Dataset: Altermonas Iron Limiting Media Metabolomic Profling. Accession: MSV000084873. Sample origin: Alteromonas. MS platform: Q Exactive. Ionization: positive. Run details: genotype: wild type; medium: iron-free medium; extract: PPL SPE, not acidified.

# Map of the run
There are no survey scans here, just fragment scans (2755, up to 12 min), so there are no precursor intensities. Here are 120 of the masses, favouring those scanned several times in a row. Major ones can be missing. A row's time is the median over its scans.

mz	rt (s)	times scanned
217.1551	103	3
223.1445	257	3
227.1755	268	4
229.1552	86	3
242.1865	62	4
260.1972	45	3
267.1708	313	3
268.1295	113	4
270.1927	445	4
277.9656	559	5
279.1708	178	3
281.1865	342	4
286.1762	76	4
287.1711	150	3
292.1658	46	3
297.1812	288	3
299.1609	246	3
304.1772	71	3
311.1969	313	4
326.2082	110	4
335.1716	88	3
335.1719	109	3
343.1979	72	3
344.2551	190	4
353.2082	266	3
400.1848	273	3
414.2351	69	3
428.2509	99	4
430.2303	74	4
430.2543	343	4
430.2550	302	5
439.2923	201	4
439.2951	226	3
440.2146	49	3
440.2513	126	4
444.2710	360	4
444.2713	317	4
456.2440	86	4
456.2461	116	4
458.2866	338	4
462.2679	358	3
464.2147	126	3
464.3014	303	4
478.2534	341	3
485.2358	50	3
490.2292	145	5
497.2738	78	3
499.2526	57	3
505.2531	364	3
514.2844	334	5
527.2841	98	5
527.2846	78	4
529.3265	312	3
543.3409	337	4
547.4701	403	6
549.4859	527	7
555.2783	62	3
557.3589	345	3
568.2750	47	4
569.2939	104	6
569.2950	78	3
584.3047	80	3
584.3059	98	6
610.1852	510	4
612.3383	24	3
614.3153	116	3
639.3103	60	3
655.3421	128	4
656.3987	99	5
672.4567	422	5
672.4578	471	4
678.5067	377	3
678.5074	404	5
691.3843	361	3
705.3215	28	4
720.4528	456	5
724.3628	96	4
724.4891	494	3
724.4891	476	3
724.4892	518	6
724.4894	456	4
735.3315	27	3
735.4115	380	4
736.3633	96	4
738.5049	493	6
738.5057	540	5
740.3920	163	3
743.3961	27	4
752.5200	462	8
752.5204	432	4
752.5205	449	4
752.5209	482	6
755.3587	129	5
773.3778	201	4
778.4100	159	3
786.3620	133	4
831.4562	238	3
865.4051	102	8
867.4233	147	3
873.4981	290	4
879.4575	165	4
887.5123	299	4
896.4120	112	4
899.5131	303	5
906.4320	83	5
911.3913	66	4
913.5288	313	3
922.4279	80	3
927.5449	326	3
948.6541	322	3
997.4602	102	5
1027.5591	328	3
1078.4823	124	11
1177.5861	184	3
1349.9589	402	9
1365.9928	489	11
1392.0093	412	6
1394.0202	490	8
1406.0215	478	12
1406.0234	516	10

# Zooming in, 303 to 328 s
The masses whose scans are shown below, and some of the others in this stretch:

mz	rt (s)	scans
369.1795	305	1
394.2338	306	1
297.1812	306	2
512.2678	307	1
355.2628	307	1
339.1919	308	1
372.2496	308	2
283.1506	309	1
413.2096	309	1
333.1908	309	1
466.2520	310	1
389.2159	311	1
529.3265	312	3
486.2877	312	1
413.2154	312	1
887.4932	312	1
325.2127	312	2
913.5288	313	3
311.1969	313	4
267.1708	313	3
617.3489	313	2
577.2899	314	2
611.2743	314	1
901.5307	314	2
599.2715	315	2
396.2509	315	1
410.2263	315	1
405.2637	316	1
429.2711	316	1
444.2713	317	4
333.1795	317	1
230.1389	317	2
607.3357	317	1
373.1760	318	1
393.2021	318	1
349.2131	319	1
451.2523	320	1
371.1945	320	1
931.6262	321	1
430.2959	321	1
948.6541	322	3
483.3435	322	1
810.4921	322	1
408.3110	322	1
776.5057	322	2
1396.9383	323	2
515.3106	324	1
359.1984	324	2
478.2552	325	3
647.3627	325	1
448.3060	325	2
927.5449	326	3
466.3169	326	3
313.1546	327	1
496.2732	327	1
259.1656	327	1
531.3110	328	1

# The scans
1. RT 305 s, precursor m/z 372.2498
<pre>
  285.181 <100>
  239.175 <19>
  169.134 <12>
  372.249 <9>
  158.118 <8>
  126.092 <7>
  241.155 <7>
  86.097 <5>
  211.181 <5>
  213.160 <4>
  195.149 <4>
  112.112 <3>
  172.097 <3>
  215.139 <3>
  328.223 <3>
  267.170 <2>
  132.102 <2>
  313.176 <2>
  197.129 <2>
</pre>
Tentative composition C18H34N3O5+. This scan alone may not settle the call.

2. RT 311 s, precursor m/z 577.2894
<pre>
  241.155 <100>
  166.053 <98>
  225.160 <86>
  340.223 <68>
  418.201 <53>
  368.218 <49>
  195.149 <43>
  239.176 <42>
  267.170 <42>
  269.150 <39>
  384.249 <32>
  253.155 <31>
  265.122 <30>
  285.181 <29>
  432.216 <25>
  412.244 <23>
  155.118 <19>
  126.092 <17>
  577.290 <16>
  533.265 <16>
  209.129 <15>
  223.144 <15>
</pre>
Fragments with one fitting formula: 155.118 C8H15N2O+, 126.092 C7H12NO+. Formula candidates: C31H42N2NaO7+ 0.11. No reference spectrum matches.

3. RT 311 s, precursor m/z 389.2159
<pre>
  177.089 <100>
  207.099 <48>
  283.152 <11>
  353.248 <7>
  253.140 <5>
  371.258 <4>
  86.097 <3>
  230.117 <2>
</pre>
Assigned product ions: 207.099 C8H11N6O+, 177.089 C7H9N6+. Ion C15H29N6O6+, likely [M+H]+ of C15H28N6O6; structure open.
Candidates for C15H28N6O6 [M+H]+, with the chance of each:
- COCN(COC)c1nc(N(COC)COC)nc(N2COC(C)OC2)n1 (10%)
- COCN(COC)c1nc(N(COC)COC)nc(N(COC)C(C)=O)n1 (in silico) (3%)
- other (87%)

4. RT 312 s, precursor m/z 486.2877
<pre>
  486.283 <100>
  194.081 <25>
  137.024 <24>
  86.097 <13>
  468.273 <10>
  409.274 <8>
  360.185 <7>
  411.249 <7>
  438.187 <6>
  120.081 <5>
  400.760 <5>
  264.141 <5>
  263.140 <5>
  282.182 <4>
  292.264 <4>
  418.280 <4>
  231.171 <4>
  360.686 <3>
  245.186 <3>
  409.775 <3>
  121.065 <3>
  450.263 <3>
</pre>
Fragments with one fitting formula: 121.065 C8H9O+, 120.081 C8H10N+, 86.097 C5H12N+. Possible markers: 120.081 (phenylalanine immonium), 86.097 (leucine or isoleucine immonium). Formula: undetermined. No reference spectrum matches.

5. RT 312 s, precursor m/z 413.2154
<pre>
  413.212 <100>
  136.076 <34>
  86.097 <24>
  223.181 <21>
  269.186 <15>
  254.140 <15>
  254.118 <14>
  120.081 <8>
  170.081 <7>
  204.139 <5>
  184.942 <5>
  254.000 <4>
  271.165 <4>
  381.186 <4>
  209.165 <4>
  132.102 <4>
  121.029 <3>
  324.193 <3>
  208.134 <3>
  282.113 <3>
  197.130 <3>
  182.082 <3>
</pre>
Fragments with one fitting formula: 170.081 C8H12NO3+, 136.076 C8H10NO+, 132.102 C6H14NO2+, 120.081 C8H10N+, 86.097 C5H12N+. Possible markers: 136.076 (tyrosine immonium), 120.081 (phenylalanine immonium), 86.097 (leucine or isoleucine immonium). Formula: undetermined. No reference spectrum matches.

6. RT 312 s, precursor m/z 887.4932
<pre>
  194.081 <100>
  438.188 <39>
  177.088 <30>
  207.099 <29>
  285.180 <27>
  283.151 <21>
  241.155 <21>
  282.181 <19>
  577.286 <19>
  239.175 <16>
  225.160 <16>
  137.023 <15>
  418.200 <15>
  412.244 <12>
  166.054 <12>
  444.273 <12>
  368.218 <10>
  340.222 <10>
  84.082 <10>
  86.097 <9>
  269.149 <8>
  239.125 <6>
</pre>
Fragments with one fitting formula: 86.097 C5H12N+, 84.082 C5H10N+. Formula: undetermined. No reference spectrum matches.

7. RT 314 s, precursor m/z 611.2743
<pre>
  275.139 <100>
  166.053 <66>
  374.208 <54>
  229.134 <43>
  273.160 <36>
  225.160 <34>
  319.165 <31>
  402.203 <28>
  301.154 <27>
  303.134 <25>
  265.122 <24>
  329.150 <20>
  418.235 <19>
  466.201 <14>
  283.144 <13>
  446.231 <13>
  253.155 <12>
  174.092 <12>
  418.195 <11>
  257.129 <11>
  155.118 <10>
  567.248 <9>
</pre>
Fragments with one fitting formula: 155.118 C8H15N2O+. Formula: undetermined. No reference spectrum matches.

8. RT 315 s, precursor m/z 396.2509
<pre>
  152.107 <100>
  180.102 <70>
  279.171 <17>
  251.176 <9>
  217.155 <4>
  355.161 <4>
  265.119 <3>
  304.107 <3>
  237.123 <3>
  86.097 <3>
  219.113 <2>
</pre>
Fragments with one fitting formula: 152.107 C9H14NO+. Formula candidates: C20H34N3O5+ 0.09. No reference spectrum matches.

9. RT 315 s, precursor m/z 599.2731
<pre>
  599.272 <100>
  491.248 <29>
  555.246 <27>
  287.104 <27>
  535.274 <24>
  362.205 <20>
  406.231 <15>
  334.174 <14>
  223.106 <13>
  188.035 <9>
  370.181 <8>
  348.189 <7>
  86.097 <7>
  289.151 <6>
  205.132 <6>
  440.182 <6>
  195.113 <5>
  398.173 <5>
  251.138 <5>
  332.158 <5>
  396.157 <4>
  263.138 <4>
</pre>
Fragments with one fitting formula: 86.097 C5H12N+. Possible markers: 86.097 (leucine or isoleucine immonium). Formula: undetermined. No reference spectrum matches.

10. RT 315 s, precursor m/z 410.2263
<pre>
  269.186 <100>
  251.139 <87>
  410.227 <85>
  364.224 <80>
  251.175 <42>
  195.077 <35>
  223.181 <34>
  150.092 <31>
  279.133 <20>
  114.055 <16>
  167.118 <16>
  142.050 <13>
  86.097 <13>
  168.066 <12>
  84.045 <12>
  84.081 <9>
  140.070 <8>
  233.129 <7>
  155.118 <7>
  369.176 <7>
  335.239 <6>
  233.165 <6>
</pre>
Fragments with one fitting formula: 167.118 C9H15N2O+, 150.092 C9H12NO+, 142.050 C6H8NO3+, 114.055 C5H8NO2+, 86.097 C5H12N+. Formula: undetermined. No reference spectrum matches.

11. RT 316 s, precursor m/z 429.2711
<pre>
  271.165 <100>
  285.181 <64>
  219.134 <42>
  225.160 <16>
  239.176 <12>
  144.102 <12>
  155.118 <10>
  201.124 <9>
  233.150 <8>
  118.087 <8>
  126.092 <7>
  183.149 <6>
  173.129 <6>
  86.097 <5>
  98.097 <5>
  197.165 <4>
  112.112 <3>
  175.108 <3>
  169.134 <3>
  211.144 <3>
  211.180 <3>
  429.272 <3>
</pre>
Fragments: 285.181 C14H25N2O4+, 271.165 C13H23N2O4+, 219.134 C9H19N2O4+. Formula C20H36N4O6 ([M+H]+), rings plus double bonds: 5. No structure assigned.

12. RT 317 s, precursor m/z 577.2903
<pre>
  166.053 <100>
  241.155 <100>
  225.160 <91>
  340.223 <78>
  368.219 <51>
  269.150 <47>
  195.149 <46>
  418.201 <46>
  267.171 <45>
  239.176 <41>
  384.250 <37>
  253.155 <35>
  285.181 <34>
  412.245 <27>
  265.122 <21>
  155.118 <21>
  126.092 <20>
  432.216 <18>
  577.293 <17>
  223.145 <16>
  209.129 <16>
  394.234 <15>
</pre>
Fragments with one fitting formula: 155.118 C8H15N2O+, 126.092 C7H12NO+. Formula: undetermined. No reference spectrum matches.

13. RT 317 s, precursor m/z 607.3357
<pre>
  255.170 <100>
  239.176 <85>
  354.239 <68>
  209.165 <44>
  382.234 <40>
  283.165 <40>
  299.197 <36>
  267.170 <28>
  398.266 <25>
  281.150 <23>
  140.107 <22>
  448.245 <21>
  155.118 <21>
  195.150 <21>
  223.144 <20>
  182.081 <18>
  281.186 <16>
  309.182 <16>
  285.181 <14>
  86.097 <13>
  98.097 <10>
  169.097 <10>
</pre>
Fragments with one fitting formula: 169.097 C8H13N2O2+, 155.118 C8H15N2O+, 140.107 C8H14NO+, 98.097 C6H12N+, 86.097 C5H12N+. Formula: undetermined. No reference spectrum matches.

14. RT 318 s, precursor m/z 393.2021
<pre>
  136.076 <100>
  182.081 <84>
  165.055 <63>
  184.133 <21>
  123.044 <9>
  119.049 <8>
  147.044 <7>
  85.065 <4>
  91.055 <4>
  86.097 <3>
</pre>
Assigned ions: 182.081 C9H12NO3+, 136.076 C8H10NO+. Ion C20H29N2O6+, likely [M+H]+ of C20H28N2O6; structure open. Class: Carboxylic acids and derivatives.

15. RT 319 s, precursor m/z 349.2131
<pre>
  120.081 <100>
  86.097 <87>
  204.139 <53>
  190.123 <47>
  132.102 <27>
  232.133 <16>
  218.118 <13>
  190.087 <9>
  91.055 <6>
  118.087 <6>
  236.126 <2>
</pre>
Assigned product ions: 120.081 C8H10N+, 86.097 C5H12N+. Ion C19H29N2O4+, likely [M+H]+ of C19H28N2O4; structure open. Class: Carboxylic acids and derivatives.

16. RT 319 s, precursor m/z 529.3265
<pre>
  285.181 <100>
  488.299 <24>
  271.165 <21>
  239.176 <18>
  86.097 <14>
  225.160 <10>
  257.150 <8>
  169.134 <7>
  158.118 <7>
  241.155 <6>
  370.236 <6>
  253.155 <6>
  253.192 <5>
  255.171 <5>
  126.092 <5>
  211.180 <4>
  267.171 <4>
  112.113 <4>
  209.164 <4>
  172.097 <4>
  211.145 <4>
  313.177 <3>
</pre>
Fragments with one fitting formula: 169.134 C9H17N2O+, 158.118 C8H16NO2+, 86.097 C5H12N+. Formula: undetermined. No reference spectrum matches.

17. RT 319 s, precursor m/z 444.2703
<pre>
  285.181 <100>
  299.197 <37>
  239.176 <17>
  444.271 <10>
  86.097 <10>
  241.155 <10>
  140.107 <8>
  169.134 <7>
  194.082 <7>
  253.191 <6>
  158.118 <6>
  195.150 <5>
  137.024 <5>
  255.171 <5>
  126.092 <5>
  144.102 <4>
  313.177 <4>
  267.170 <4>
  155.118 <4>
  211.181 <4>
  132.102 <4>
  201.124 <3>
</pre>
Peaks explained: 299.197 C15H27N2O4+, 285.181 C14H25N2O4+, 241.155 C12H21N2O3+, 239.176 C13H23N2O2+, 140.107 C8H14NO+, 86.097 C5H12N+. Ion C21H38N3O7+, likely [M+H]+ of C21H37N3O7; structure open. Class: Carboxylic acids and derivatives.

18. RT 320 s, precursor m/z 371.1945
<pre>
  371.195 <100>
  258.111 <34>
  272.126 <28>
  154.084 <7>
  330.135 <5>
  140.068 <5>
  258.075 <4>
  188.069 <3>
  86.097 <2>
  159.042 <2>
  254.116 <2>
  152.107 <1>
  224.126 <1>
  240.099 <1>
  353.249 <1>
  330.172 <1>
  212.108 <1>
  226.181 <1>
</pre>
Comes out with scan 15, and the two masses fit one molecule, C19H28N2O4, as [M+H]+ there and [M+Na]+ here. So this ion is probably C19H28N2NaO4+.

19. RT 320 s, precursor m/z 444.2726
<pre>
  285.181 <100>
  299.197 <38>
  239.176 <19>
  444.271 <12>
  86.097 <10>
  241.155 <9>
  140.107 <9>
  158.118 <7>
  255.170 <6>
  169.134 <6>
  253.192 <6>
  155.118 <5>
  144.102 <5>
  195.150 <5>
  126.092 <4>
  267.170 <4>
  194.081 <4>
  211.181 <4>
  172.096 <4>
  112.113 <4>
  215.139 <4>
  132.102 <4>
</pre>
Assigned ions: 299.197 C15H27N2O4+, 285.181 C14H25N2O4+, 239.176 C13H23N2O2+, 86.097 C5H12N+. Ion C21H38N3O7+, likely [M+H]+ of C21H37N3O7; structure open. Class: Carboxylic acids and derivatives.

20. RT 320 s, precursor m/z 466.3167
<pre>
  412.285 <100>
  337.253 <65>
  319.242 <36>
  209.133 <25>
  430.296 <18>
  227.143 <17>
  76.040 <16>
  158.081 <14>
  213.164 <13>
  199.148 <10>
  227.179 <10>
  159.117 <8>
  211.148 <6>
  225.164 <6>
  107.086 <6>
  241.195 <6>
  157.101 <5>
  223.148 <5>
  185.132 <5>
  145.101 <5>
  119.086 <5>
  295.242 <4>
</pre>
Neutral losses: H4O2 (two waters) to 430.296. C26H43NO6, seen as [M+H]+. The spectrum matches glycocholic acid, CC(CCC(=O)NCC(=O)O)C1CCC2C3C(O)CC4CC(O)CCC4(C)C3CC(O)C12C (MSI level 2). Belongs to Lipids and lipid-like molecules > Steroids and steroid derivatives.

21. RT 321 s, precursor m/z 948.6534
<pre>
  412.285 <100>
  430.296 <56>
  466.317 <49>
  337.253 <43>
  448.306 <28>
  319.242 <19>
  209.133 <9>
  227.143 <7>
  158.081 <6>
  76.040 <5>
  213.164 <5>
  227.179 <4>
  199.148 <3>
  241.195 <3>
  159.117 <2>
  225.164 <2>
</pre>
Appears at about the same time as scan 20, and together they fit one molecule, C26H43NO6, as [M+H]+ there and [2M+NH4]+ here. Tentatively glycocholic acid, CC(CCC(=O)NCC(=O)O)C1CCC2C3C(O)CC4CC(O)CCC4(C)C3CC(O)C12C (C26H43NO6, [2M+NH4]+). Class: Steroids and steroid derivatives. This ion alone may not settle the call.

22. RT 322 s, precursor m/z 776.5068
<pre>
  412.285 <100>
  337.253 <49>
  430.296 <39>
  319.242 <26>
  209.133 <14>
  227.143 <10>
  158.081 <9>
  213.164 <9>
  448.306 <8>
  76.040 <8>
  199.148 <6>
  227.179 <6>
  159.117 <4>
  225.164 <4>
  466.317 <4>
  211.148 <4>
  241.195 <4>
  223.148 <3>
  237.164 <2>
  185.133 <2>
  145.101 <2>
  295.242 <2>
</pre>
Fragments with one fitting formula: 158.081 C7H12NO3+, 76.040 C2H6NO2+. Formula: undetermined. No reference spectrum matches.

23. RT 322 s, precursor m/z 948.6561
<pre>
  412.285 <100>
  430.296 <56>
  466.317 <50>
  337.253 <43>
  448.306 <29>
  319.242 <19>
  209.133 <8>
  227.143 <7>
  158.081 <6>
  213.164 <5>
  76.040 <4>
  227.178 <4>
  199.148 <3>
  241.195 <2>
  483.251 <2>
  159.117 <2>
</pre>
Elutes with scan 20, and together they fit one molecule, C26H43NO6, as [M+H]+ there and [2M+NH4]+ here. Tentatively glycocholic acid, CC(CCC(=O)NCC(=O)O)C1CCC2C3C(O)CC4CC(O)CCC4(C)C3CC(O)C12C (C26H43NO6, [2M+NH4]+). Class: Steroids and steroid derivatives. This ion alone may not settle the call.

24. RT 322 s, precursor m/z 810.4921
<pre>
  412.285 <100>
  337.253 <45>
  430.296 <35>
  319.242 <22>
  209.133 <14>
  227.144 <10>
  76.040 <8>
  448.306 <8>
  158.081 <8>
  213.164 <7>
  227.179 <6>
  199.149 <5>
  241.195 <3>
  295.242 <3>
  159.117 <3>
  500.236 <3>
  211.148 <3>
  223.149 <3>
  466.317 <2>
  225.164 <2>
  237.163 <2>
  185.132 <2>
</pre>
Fragments with one fitting formula: 158.081 C7H12NO3+, 76.040 C2H6NO2+. Formula: undetermined. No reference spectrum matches.

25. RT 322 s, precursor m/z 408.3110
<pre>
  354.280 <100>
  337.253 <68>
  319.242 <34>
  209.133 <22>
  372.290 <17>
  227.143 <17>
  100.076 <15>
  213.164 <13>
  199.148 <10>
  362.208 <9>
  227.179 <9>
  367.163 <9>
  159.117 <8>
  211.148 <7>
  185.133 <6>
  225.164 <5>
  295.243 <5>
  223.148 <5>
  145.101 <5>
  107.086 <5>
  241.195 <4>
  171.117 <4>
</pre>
Peaks explained: 372.290 C24H38NO2+, 354.280 C24H36NO+, 337.253 C24H33O+, 319.242 C24H31+, 209.133 C16H17+, 100.076 C5H10NO+. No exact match. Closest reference: a known compound, CC(CCC(=O)OCCN)C1CCC2C3C(O)CC4CC(O)CCC4(C)C3CC(O)C12C ([M+H]+ 452.3370), shifted by -44.0262 (-C2H4O). So [M+H]+ of C24H41NO4. The link is tentative.

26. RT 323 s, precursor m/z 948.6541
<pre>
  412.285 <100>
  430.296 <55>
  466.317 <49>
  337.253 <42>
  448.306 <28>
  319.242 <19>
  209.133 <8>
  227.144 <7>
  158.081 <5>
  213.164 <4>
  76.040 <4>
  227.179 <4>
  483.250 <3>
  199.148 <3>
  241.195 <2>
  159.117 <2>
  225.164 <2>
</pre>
Comes out with scan 20, and together they fit one molecule, C26H43NO6, as [M+H]+ there and [2M+NH4]+ here. Tentatively glycocholic acid, CC(CCC(=O)NCC(=O)O)C1CCC2C3C(O)CC4CC(O)CCC4(C)C3CC(O)C12C (C26H43NO6, [2M+NH4]+). Class: Steroids and steroid derivatives. This ion alone may not settle the call.

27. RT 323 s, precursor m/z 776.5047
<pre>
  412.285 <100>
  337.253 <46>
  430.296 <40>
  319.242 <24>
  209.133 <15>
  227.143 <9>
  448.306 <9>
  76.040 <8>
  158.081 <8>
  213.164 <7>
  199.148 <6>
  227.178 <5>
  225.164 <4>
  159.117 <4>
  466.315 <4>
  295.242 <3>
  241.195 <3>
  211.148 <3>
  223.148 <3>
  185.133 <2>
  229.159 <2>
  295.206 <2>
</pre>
Fragments with one fitting formula: 158.081 C7H12NO3+, 76.040 C2H6NO2+. Formula: undetermined. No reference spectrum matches.

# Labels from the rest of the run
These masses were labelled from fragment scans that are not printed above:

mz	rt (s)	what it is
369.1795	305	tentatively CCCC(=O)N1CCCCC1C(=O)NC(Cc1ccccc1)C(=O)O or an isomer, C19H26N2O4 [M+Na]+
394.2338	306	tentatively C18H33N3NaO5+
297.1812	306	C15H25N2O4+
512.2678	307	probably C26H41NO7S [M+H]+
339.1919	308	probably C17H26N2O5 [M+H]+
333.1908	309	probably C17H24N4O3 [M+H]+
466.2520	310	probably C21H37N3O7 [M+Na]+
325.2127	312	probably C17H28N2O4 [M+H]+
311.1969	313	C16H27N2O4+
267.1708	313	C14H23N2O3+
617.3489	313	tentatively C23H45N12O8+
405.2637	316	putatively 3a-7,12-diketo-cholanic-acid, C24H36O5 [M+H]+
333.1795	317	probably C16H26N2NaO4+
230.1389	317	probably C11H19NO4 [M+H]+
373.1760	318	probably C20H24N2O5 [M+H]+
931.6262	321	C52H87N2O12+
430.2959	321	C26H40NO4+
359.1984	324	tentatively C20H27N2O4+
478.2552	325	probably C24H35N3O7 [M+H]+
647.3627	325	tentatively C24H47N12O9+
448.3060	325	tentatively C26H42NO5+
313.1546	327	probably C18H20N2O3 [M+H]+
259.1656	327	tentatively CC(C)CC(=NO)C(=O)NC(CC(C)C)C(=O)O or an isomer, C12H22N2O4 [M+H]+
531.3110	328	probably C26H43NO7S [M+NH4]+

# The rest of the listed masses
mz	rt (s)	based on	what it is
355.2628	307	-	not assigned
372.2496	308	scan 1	tentatively C18H34N3O5+
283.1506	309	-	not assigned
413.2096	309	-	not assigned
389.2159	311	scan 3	probably C15H28N6O6 [M+H]+
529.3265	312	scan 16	not assigned
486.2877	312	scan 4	not assigned
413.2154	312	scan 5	not assigned
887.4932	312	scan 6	not assigned
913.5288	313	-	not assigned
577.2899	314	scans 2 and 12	not assigned
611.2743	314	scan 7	not assigned
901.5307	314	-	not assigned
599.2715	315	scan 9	not assigned
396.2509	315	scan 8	not assigned
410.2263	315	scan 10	not assigned
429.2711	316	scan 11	probably C20H36N4O6 [M+H]+
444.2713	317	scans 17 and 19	probably C21H37N3O7 [M+H]+
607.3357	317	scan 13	not assigned
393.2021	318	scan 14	probably C20H28N2O6 [M+H]+
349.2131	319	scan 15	probably C19H28N2O4 [M+H]+
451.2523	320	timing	probably [M+Na]+ of the molecule that gives 429.2711 (C20H36N4O6)
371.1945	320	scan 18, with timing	probably [M+Na]+ of the molecule that gives 349.2131 (C19H28N2O4)
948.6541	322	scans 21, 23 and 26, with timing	probably [2M+NH4]+ of the molecule that gives 466.3169 (putatively glycocholic acid)
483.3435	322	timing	probably [M+NH4]+ of the molecule that gives 466.3169 (putatively glycocholic acid)
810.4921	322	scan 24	not assigned
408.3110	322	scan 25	probably C24H41NO4 [M+H]+
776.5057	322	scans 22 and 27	not assigned
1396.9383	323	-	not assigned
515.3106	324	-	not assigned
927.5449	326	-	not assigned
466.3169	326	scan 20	putatively glycocholic acid, C26H43NO6 [M+H]+
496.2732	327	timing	probably [M+H-H2O]+ of the molecule that gives 531.3110 (C26H43NO7S)

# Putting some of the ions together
- At 316 s, 2 masses probably come from one molecule, C20H36N4O6: 429.2711 [M+H]+ and 451.2523 [M+Na]+.
- At 319 s, 2 masses probably come from one molecule, C19H28N2O4: 349.2131 [M+H]+ and 371.1945 [M+Na]+.
- At 326 s, 3 masses probably come from one molecule, putatively glycocholic acid (C26H43NO6): 466.3169 [M+H]+, 483.3435 [M+NH4]+ and 948.6541 [2M+NH4]+.
- At 328 s, 2 masses probably come from one molecule, C26H43NO7S: 531.3110 [M+NH4]+ and 496.2732 [M+H-H2O]+.